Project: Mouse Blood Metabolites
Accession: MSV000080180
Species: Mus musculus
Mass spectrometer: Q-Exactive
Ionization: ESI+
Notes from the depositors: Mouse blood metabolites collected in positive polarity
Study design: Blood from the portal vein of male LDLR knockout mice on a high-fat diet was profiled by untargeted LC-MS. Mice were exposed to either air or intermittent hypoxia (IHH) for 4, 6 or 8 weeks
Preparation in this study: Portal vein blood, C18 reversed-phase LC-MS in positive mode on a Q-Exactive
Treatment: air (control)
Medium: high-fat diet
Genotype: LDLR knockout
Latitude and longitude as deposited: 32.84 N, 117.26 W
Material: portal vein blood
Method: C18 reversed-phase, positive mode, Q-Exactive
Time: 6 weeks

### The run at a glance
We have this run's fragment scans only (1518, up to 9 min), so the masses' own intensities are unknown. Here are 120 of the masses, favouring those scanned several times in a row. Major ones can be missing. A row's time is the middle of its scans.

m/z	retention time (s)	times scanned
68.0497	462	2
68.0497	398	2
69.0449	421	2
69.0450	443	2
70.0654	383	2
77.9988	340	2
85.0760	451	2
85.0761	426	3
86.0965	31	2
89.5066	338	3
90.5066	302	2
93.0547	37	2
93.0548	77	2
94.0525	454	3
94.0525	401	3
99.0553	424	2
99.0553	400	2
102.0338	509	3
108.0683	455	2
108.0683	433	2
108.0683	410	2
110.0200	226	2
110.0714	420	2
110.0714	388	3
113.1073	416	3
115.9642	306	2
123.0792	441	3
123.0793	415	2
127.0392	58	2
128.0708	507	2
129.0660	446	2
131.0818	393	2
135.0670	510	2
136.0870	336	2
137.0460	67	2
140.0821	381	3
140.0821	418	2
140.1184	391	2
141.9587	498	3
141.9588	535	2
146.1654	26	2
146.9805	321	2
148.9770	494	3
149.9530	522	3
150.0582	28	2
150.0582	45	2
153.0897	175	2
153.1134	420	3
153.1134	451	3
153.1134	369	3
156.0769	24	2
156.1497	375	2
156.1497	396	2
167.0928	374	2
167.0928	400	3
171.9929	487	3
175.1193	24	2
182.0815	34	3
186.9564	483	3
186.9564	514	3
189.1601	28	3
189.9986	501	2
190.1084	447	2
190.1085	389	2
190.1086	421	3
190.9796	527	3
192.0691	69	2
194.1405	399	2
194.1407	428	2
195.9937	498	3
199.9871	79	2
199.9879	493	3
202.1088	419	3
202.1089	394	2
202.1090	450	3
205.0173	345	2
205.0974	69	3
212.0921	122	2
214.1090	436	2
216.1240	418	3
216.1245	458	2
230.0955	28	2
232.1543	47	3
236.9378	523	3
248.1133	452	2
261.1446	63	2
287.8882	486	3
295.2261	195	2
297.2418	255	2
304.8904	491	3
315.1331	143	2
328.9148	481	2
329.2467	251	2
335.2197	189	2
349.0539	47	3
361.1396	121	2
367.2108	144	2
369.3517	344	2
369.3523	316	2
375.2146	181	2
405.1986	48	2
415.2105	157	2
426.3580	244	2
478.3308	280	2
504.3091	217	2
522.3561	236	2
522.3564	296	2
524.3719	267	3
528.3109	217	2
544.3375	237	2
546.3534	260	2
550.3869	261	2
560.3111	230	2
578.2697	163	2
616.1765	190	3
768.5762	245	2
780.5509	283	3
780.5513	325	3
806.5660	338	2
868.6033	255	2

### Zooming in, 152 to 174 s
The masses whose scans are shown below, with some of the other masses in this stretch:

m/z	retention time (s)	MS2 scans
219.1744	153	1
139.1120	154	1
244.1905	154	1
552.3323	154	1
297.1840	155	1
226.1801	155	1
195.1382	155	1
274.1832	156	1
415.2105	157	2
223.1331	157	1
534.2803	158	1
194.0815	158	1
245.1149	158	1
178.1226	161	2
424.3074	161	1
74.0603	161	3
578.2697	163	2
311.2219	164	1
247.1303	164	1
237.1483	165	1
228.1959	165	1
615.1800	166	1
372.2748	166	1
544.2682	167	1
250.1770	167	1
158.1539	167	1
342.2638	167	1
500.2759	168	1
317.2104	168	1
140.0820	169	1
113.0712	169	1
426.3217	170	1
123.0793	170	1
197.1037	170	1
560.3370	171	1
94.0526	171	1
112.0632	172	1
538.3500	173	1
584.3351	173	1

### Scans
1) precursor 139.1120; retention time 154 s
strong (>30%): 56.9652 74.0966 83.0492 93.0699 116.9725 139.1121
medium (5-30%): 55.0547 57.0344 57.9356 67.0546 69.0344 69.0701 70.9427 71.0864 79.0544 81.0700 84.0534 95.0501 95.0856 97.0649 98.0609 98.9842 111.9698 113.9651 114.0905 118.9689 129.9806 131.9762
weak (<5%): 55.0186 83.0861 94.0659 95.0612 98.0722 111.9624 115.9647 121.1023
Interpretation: The ion is C9H15O+.
Ranked candidates for C9H14O [M+H]+:
2,4-Nonadienal, CCCCC=CC=CC=O: 0.46
7-methylocta-2,4-dienal, CC(C)CC=CC=CC=O: 0.03
something else: 0.51
Peak assignments:
55.0547 C4H7+ loss of C5H8O
57.0344 C3H5O+ loss of C6H10
67.0546 C5H7+ loss of C4H8O
69.0344 C4H5O+ loss of C5H10
69.0701 C5H9+ loss of C4H6O
71.0864 C5H11+ loss of C4H4O
79.0544 C6H7+ loss of C3H8O
81.0700 C6H9+ loss of C3H6O
83.0492 C5H7O+ loss of C4H8
93.0699 C7H9+ loss of C2H6O
95.0501 C6H7O+ loss of C3H8
95.0856 C7H11+ loss of C2H4O
97.0649 C6H9O+ loss of C3H6
139.1121 C9H15O+ precursor

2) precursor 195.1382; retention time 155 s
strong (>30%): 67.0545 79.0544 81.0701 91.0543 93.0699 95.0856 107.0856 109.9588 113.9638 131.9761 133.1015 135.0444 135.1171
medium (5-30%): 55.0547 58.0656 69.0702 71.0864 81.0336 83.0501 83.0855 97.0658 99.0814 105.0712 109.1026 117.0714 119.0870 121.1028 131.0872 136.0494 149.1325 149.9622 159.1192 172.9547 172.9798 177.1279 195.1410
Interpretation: The ion is C12H19O2+.
Peak assignments:
55.0547 C4H7+ loss of C8H12O2
67.0545 C5H7+ loss of C7H12O2
69.0702 C5H9+ loss of C7H10O2
71.0864 C5H11+ loss of C7H8O2
79.0544 C6H7+ loss of C6H12O2
81.0336 C5H5O+ loss of C7H14O
81.0701 C6H9+ loss of C6H10O2
83.0501 C5H7O+ loss of C7H12O
83.0855 C6H11+ loss of C6H8O2
91.0543 C7H7+ loss of C5H12O2
93.0699 C7H9+ loss of C5H10O2
95.0856 C7H11+ loss of C5H8O2
97.0658 C6H9O+ loss of C6H10O
99.0814 C6H11O+ loss of C6H8O
105.0712 C8H9+ loss of C4H10O2
107.0856 C8H11+ loss of C4H8O2
133.1015 C10H13+ loss of C2H6O2
135.1171 C10H15+ loss of C2H4O2
149.1325 C11H17+ loss of CH2O2
177.1279 C12H17O+ loss of H2O

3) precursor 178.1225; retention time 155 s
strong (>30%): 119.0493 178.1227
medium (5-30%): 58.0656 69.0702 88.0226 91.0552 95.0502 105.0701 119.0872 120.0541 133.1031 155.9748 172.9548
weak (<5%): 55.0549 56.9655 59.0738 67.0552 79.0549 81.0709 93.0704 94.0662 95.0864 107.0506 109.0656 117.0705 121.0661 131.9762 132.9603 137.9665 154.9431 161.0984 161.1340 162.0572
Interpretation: C11H16NO+; most likely C11H15NO as [M+H]+. No structure assigned.
Peak assignments:
55.0549 C4H7+ loss of C7H9NO
58.0656 C3H8N+ loss of C8H8O
67.0552 C5H7+ loss of C6H9NO
69.0702 C5H9+ loss of C6H7NO
81.0709 C6H9+ loss of C5H7NO
91.0552 C7H7+ loss of C4H9NO
93.0704 C7H9+ loss of C4H7NO
95.0502 C6H7O+ loss of C5H9N
95.0864 C7H11+ loss of C4H5NO
105.0701 C8H9+ loss of C3H7NO
117.0705 C9H9+ loss of C2H7NO
119.0493 C8H7O+ loss of C3H9N
178.1227 C11H16NO+ precursor

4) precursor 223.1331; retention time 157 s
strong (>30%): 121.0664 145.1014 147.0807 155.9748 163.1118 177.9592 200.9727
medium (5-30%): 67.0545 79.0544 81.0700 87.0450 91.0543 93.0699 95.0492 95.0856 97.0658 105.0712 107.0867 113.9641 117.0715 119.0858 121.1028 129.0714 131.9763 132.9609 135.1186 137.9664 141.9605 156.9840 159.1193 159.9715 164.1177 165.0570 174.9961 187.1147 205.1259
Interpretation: The ion is C13H19O3+.
Ranked candidates for C13H18O3 [M+H]+:
COC(=O)C12CCCCC1=CC(=O)CC2C: 0.21
CC(=O)OC1CCCC2=CC(=O)CCC21C: 0.09
(3-oxospiro[5.5]undec-4-en-2-yl) acetate, CC(=O)OC1CC2(C=CC1=O)CCCCC2: 0.08
something else: 0.62
Peak assignments:
67.0545 C5H7+ loss of C8H12O3
79.0544 C6H7+ loss of C7H12O3
81.0700 C6H9+ loss of C7H10O3
87.0450 C4H7O2+ loss of C9H12O
91.0543 C7H7+ loss of C6H12O3
93.0699 C7H9+ loss of C6H10O3
95.0492 C6H7O+ loss of C7H12O2
95.0856 C7H11+ loss of C6H8O3
97.0658 C6H9O+ loss of C7H10O2
107.0867 C8H11+ loss of C5H8O3
119.0858 C9H11+ loss of C4H8O3
145.1014 C11H13+ loss of C2H6O3
147.0807 C10H11O+ loss of C3H8O2
163.1118 C11H15O+ loss of C2H4O2

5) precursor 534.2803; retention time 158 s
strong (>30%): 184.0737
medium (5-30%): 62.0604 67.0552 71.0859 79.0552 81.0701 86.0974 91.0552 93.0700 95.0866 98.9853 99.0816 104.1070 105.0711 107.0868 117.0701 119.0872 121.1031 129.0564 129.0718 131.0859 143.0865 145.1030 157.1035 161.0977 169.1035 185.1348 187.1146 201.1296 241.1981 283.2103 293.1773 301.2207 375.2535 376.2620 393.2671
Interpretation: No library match. No confident formula. Fragments with one fitting formula: 143.0865 C11H11+, 131.0859 C10H11+, 117.0701 C9H9+, 107.0868 C8H11+, 105.0711 C8H9+, 104.1070 C5H14NO+, 99.0816 C6H11O+, 95.0866 C7H11+, 93.0700 C7H9+, 91.0552 C7H7+, 86.0974 C5H12N+, 81.0701 C6H9+, 79.0552 C6H7+, 71.0859 C5H11+, 67.0552 C5H7+, 62.0604 C2H8NO+. Commonly read as 104.1070 (choline), though other structures fit.

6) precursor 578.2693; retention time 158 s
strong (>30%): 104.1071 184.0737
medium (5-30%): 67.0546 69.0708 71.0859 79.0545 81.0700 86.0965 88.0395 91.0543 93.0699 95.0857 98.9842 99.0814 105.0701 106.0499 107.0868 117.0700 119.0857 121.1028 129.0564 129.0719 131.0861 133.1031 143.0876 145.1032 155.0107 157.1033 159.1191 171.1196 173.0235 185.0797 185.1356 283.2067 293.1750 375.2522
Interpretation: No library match. No confident formula. Fragments with one fitting formula: 131.0861 C10H11+, 119.0857 C9H11+, 117.0700 C9H9+, 106.0499 C3H8NO3+, 105.0701 C8H9+, 104.1071 C5H14NO+, 99.0814 C6H11O+, 95.0857 C7H11+, 93.0699 C7H9+, 91.0543 C7H7+, 88.0395 C3H6NO2+, 86.0965 C5H12N+, 81.0700 C6H9+, 79.0545 C6H7+, 71.0859 C5H11+, 69.0708 C5H9+, 67.0546 C5H7+. Commonly read as 104.1071 (choline), though other structures fit.

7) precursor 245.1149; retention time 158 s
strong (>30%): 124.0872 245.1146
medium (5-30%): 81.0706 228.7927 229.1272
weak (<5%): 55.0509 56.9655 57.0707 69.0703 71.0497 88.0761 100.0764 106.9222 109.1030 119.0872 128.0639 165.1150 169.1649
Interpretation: The ion is C13H18NaO3+. This ion alone may not settle the call.
Peak assignments:
57.0707 C4H9+ loss of C9H9NaO3
69.0703 C5H9+ loss of C8H9NaO3
71.0497 C4H7O+ loss of C9H11NaO2
81.0706 C6H9+ loss of C7H9NaO3
245.1146 C13H18NaO3+ precursor

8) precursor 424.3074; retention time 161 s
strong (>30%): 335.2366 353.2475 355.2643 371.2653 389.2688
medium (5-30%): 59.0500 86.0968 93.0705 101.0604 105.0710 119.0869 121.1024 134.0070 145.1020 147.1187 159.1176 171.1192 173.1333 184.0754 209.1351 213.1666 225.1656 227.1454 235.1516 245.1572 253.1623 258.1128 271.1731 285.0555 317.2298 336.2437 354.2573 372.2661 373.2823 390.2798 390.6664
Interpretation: The ion is C24H42NO5+. Likely class: Steroids and steroid derivatives.
Peak assignments:
59.0500 C3H7O+
93.0705 C7H9+
101.0604 C5H9O2+
105.0710 C8H9+
121.1024 C9H13+
145.1020 C11H13+
159.1176 C12H15+
173.1333 C13H17+
184.0754 C12H10NO+
225.1656 C17H21+
335.2366 C24H31O+
353.2475 C24H33O2+
354.2573 C24H34O2+•
389.2688 C24H37O4+ loss of H2O + NH3

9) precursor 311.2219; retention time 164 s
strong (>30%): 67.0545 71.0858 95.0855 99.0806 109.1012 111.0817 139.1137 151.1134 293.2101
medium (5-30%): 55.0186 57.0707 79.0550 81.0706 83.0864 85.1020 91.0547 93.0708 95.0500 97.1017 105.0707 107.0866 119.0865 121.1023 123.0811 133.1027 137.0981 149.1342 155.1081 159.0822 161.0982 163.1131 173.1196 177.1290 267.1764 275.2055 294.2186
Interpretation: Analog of FA 18:3;O; mass difference +15.9949, +O. (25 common, 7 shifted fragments) Ion C18H31O4+, neutral C18H30O4. The scaffold is a hypothesis.
Peak assignments:
57.0707 C4H9+
67.0545 C5H7+
71.0858 C5H11+
79.0550 C6H7+
81.0706 C6H9+
83.0864 C6H11+
85.1020 C6H13+
91.0547 C7H7+
93.0708 C7H9+
95.0500 C6H7O+
95.0855 C7H11+
97.1017 C7H13+
99.0806 C6H11O+
105.0707 C8H9+
107.0866 C8H11+
109.1012 C8H13+
111.0817 C7H11O+
119.0865 C9H11+ loss of C9H20O4
121.1023 C9H13+ loss of C9H18O4
123.0811 C8H11O+ loss of C10H20O3
163.1131 C11H15O+ loss of C7H16O3
293.2101 C18H29O3+ loss of H2O

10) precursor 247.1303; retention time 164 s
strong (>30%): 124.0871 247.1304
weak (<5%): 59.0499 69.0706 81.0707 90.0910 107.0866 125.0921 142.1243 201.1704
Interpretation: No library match. No confident formula.

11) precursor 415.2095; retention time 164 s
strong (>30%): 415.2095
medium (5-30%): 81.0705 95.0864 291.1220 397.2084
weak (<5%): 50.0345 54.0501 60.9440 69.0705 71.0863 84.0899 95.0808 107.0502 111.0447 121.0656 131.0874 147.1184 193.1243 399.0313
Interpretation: Tentative composition C22H32NaO6+. This ion alone may not settle the call.
Peak assignments:
69.0705 C5H9+
71.0863 C5H11+
81.0705 C6H9+
95.0864 C7H11+
107.0502 C7H7O+
111.0447 C6H7O2+
121.0656 C8H9O+
415.2095 C22H32NaO6+ precursor

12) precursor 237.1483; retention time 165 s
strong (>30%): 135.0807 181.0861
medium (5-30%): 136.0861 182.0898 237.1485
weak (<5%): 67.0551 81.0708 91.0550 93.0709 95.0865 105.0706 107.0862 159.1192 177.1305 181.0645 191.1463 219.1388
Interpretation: The ion is C14H21O3+.
Peak assignments:
81.0708 C6H9+ loss of C8H12O3
95.0865 C7H11+ loss of C7H10O3
135.0807 C9H11O+ loss of C5H10O2
181.0861 C10H13O3+ loss of C4H8
237.1485 C14H21O3+ precursor

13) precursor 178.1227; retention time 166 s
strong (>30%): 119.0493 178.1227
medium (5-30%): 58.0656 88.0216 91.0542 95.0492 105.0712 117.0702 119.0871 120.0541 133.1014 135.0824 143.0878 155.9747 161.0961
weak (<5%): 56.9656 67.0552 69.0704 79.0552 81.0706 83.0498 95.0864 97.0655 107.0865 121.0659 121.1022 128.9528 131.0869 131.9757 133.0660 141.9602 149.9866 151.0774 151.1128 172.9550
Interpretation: The ion is C11H16NO+.
Ranked candidates for C11H16NO [M]+:
(3-formylphenyl)methyl-trimethylazanium, C[N+](C)(C)Cc1cccc(C=O)c1: 0.08
(2-formylphenyl)methyl-trimethylazanium, C[N+](C)(C)Cc1ccccc1C=O: 0.05
something else: 0.87
Peak assignments:
58.0656 C3H8N+ loss of C8H8O
67.0552 C5H7+ loss of C6H9NO
79.0552 C6H7+ loss of C5H9NO
81.0706 C6H9+ loss of C5H7NO
83.0498 C5H7O+ loss of C6H9N
91.0542 C7H7+ loss of C4H9NO
95.0492 C6H7O+ loss of C5H9N
97.0655 C6H9O+ loss of C5H7N
117.0702 C9H9+ loss of C2H7NO
119.0493 C8H7O+ loss of C3H9N
133.1014 C10H13+ loss of CH3NO
151.1128 C10H15O+ loss of HCN
161.0961 C11H13O+ loss of NH3
178.1227 C11H16NO+ precursor

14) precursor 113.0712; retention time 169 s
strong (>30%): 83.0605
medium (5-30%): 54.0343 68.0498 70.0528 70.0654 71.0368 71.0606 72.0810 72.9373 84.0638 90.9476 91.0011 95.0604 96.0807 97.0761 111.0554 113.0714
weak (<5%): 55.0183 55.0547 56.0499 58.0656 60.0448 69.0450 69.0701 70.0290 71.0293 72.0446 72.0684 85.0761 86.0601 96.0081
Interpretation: C5H9N2O+; most likely C5H8N2O as [M+H]+. No structure assigned.
Peak assignments:
54.0343 C3H4N+ loss of C2H5NO
68.0498 C4H6N+ loss of CH3NO
70.0290 C3H4NO+ loss of C2H5N
70.0654 C4H8N+ loss of HNCO
71.0606 C3H7N2+ loss of C2H2O
83.0605 C4H7N2+ loss of CH2O
95.0604 C5H7N2+ loss of H2O
113.0714 C5H9N2O+ precursor

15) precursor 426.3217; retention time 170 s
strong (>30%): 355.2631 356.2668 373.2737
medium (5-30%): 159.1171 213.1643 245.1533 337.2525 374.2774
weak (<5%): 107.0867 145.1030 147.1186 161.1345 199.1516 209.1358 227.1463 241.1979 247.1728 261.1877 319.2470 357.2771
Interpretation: Putatively cholic acid (C24H40O5, [M+NH4]+): CC(CCC(=O)O)C1CCC2C3C(O)CC4CC(O)CCC4(C)C3CC(O)C12C. Compound class: Lipids and lipid-like molecules > Steroids and steroid derivatives.
Peak assignments:
107.0867 C8H11+
159.1171 C12H15+
213.1643 C16H21+
319.2470 C17H35O5+ loss of C7H9N
337.2525 C24H33O+
355.2631 C24H35O2+
373.2737 C24H37O3+ loss of 2 H2O + NH3

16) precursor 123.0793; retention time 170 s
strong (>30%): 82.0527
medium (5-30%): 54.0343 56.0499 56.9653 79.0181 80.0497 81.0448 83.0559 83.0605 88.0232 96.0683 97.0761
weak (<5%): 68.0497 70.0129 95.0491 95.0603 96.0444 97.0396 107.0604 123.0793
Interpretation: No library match. No confident formula. Fragments with one fitting formula: 83.0605 C4H7N2+, 81.0448 C4H5N2+, 80.0497 C5H6N+, 79.0181 C5H3O+, 56.0499 C3H6N+, 54.0343 C3H4N+.

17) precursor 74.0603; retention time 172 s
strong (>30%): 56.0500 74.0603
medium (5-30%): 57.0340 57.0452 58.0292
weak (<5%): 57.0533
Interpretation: C3H8NO+; most likely C3H7NO as [M+H]+. No structure assigned.
Ranked candidates for C3H7NO [M+H]+:
Aminoacetone, CC(=O)CN: 0.42
Acetone oxime, CC(C)=NO: 0.06
N-Methylacetamide, CNC(C)=O: 0.03
3-Aminopropanal, NCCC=O: 0.03
something else: 0.46
Peak assignments:
56.0500 C3H6N+ loss of H2O
57.0340 C3H5O+ loss of NH3
58.0292 C2H4NO+ loss of CH4
74.0603 C3H8NO+ precursor

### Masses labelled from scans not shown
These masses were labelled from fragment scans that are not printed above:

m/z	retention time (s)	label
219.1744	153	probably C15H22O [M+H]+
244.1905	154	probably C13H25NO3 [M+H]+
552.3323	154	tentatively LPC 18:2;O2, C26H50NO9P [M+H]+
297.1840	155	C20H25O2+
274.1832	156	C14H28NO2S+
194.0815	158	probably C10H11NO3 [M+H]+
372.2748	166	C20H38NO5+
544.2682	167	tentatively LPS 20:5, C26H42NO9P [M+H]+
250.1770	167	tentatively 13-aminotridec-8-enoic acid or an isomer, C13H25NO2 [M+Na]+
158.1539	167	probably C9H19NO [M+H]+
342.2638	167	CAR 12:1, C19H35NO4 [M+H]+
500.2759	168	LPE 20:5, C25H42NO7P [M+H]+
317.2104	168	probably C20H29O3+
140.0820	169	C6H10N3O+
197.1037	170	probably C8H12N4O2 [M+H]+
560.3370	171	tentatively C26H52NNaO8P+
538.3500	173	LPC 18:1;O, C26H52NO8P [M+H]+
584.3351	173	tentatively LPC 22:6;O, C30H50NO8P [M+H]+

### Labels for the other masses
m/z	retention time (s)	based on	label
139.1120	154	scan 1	C9H15O+
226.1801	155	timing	probably [M+H-H2O]+ of the molecule that gives 244.1905 (C13H25NO3)
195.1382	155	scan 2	C12H19O2+
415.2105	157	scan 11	tentatively C22H32NaO6+
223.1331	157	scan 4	C13H19O3+
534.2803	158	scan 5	unknown
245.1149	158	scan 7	probably C13H18NaO3+
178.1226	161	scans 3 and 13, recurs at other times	probably C11H15NO [M+H]+ (perhaps background, or a peak's tail)
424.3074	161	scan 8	C24H42NO5+
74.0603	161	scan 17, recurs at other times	probably C3H7NO [M+H]+ (perhaps background, or a peak's tail)
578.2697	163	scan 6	unknown
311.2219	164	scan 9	C18H31O4+
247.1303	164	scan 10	unknown
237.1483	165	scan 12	C14H21O3+
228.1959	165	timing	probably [M+H]+ of the molecule that gives 250.1770 (tentatively 13-aminotridec-8-enoic acid or an isomer)
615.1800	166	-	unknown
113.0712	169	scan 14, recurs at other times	probably C5H8N2O [M+H]+ (perhaps background, or a peak's tail)
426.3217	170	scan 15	putatively cholic acid, C24H40O5 [M+NH4]+
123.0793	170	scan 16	unknown
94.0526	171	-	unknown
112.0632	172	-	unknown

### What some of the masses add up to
- At 154 s, 2 masses probably come from one molecule, C13H25NO3: 244.1905 [M+H]+ and 226.1801 [M+H-H2O]+.
- At 167 s, 2 masses probably come from one molecule, tentatively 13-aminotridec-8-enoic acid or an isomer (C13H25NO2): 250.1770 [M+Na]+ and 228.1959 [M+H]+.